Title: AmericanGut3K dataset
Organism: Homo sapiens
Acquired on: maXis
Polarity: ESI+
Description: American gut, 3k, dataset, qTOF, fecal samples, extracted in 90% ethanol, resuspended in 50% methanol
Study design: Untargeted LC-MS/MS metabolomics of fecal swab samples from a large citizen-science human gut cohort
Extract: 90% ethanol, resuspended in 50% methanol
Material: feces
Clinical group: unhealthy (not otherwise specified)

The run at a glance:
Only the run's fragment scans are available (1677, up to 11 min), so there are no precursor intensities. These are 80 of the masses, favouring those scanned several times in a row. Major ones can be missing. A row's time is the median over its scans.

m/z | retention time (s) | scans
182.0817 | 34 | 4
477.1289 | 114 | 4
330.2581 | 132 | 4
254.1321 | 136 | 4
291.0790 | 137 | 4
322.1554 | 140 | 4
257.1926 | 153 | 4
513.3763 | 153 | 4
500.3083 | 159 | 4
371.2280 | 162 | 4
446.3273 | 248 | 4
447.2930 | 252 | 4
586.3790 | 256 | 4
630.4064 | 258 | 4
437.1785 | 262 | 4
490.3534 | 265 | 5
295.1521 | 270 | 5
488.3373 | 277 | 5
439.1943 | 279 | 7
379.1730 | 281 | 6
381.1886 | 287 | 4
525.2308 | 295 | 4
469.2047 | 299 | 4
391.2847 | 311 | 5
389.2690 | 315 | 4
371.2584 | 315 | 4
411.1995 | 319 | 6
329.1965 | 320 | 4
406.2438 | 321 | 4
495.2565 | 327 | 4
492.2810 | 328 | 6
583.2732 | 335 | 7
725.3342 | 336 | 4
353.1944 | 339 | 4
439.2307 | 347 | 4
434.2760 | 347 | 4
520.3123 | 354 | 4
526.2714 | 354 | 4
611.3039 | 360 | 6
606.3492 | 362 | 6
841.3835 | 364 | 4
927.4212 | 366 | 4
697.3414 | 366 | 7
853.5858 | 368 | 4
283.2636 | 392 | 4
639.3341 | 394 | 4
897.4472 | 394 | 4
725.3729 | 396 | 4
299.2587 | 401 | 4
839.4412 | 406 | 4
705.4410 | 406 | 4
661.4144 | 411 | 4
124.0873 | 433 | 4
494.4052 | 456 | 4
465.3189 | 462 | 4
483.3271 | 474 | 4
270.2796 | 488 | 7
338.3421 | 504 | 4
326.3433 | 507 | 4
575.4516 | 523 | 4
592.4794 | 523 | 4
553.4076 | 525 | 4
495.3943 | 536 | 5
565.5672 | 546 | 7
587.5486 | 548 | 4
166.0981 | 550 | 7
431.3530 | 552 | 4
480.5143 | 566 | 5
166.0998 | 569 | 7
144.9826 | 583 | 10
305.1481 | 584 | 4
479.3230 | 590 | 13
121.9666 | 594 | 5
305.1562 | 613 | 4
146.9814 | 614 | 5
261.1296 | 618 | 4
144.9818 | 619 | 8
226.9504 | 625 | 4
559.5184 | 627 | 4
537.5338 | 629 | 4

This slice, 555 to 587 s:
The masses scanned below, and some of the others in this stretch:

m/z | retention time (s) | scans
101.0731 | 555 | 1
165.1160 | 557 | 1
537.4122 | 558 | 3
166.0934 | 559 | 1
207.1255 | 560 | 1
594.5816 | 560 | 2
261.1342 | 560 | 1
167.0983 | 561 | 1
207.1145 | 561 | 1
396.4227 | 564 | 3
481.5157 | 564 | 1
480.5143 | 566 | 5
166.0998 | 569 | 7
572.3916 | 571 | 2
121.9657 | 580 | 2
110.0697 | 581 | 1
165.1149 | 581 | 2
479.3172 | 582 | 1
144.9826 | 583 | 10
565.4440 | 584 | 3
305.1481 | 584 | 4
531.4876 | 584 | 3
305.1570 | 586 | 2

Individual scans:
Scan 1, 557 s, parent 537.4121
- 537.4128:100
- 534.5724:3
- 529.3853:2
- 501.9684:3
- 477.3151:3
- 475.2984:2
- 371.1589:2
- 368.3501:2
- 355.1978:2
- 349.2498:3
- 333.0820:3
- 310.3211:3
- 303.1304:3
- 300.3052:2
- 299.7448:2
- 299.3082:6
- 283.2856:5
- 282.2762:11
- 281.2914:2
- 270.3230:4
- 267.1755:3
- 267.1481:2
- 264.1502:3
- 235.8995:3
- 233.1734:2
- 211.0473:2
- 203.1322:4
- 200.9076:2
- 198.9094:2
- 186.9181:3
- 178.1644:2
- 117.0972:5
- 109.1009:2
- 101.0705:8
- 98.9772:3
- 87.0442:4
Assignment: Best ion formula, uncertain: C30H58NaO6+. Another ion of the same compound would help confirm this.

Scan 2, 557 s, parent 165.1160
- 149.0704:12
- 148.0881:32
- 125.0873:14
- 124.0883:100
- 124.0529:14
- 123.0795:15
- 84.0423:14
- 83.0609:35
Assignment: Precursor loses NH3 to 148.0881. Fragments with one fitting formula: 83.0609 C4H7N2+. No formula scored well. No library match.

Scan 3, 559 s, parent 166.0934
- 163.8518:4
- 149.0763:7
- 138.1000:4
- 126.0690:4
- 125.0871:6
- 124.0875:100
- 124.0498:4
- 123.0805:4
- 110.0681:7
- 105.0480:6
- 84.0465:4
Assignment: Best ion formula, uncertain: C10H13O2+. What was isolated is the M+1 isotope of that ion.

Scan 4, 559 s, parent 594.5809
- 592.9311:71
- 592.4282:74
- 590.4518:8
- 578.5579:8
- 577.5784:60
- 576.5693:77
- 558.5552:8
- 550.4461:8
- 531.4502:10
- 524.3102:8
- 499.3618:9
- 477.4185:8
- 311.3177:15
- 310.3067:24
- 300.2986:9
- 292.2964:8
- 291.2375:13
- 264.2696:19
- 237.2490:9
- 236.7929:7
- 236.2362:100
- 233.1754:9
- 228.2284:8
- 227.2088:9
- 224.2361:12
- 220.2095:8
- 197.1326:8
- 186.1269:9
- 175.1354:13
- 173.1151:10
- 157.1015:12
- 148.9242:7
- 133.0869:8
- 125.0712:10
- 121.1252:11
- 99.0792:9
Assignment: The ion is C38H76NO3+. Class: Sphingolipids.
Fragment ions: 99.0792 C6H11O+; 157.1015 C12H13+; 175.1354 C12H17N+•; 224.2361 C15H30N+; 236.2362 C16H30N+; 264.2696 C18H34N+; 576.5693 C38H74NO2+ loss of H2O

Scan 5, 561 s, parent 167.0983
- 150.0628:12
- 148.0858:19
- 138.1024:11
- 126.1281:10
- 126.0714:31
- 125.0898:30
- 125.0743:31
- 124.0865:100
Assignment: No formula scored well. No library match.

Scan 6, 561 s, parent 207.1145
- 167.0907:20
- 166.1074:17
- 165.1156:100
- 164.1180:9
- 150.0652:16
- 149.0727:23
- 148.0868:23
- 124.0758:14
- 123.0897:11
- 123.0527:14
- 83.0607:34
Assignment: Fragments with one fitting formula: 124.0758 C7H10NO+, 83.0607 C4H7N2+. No formula scored well. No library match.

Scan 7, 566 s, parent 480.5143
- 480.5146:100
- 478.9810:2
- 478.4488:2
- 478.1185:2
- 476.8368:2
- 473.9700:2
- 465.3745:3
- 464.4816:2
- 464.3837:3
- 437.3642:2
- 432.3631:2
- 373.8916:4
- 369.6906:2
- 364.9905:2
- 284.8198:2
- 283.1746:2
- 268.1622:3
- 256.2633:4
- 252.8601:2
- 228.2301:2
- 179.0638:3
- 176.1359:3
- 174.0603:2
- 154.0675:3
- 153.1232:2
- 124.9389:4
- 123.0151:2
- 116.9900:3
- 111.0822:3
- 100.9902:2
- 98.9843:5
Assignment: Best ion formula, uncertain: C32H66NO+.

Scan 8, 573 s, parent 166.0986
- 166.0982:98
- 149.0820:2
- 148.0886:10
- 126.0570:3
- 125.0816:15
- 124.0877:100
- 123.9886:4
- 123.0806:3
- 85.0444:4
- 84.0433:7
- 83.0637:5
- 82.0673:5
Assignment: Best ion formula, uncertain: C8H12N3O+. A better scan would help confirm this.

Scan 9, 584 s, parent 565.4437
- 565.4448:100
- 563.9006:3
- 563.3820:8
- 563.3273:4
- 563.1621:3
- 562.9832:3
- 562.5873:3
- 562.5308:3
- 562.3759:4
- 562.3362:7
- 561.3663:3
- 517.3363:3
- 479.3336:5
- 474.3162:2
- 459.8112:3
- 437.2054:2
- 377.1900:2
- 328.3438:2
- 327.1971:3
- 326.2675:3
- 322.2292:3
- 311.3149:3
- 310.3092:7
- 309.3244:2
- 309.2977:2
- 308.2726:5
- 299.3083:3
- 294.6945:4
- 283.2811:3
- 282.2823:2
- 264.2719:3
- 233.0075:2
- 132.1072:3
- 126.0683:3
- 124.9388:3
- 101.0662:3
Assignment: Best ion formula, uncertain: C32H62NaO6+. Another ion of the same compound would help confirm this.

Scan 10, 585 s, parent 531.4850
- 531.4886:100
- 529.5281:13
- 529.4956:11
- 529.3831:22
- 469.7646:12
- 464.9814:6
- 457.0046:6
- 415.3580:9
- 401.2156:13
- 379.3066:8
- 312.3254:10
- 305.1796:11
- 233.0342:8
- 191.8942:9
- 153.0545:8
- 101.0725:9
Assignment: Best ion formula, uncertain: C32H64N2NaO2+. Another ion of the same compound would help confirm this.

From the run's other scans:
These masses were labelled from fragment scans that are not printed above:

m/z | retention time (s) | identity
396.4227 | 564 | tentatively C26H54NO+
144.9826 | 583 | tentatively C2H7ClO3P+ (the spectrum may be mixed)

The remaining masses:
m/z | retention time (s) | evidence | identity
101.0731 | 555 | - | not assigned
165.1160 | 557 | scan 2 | not assigned
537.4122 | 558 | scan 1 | tentatively C30H58NaO6+
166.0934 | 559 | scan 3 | perhaps an isotope peak of C10H13O2+
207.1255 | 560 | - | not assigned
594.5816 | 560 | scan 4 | C38H76NO3+
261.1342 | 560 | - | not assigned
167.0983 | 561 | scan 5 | not assigned
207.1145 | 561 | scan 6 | not assigned
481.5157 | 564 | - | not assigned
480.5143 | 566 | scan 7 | tentatively C32H66NO+
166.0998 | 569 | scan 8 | tentatively C8H12N3O+
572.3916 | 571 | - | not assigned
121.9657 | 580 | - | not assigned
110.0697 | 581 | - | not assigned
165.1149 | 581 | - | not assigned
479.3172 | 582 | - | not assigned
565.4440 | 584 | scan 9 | tentatively C32H62NaO6+
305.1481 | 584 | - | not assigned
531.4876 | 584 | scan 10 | tentatively C32H64N2NaO2+
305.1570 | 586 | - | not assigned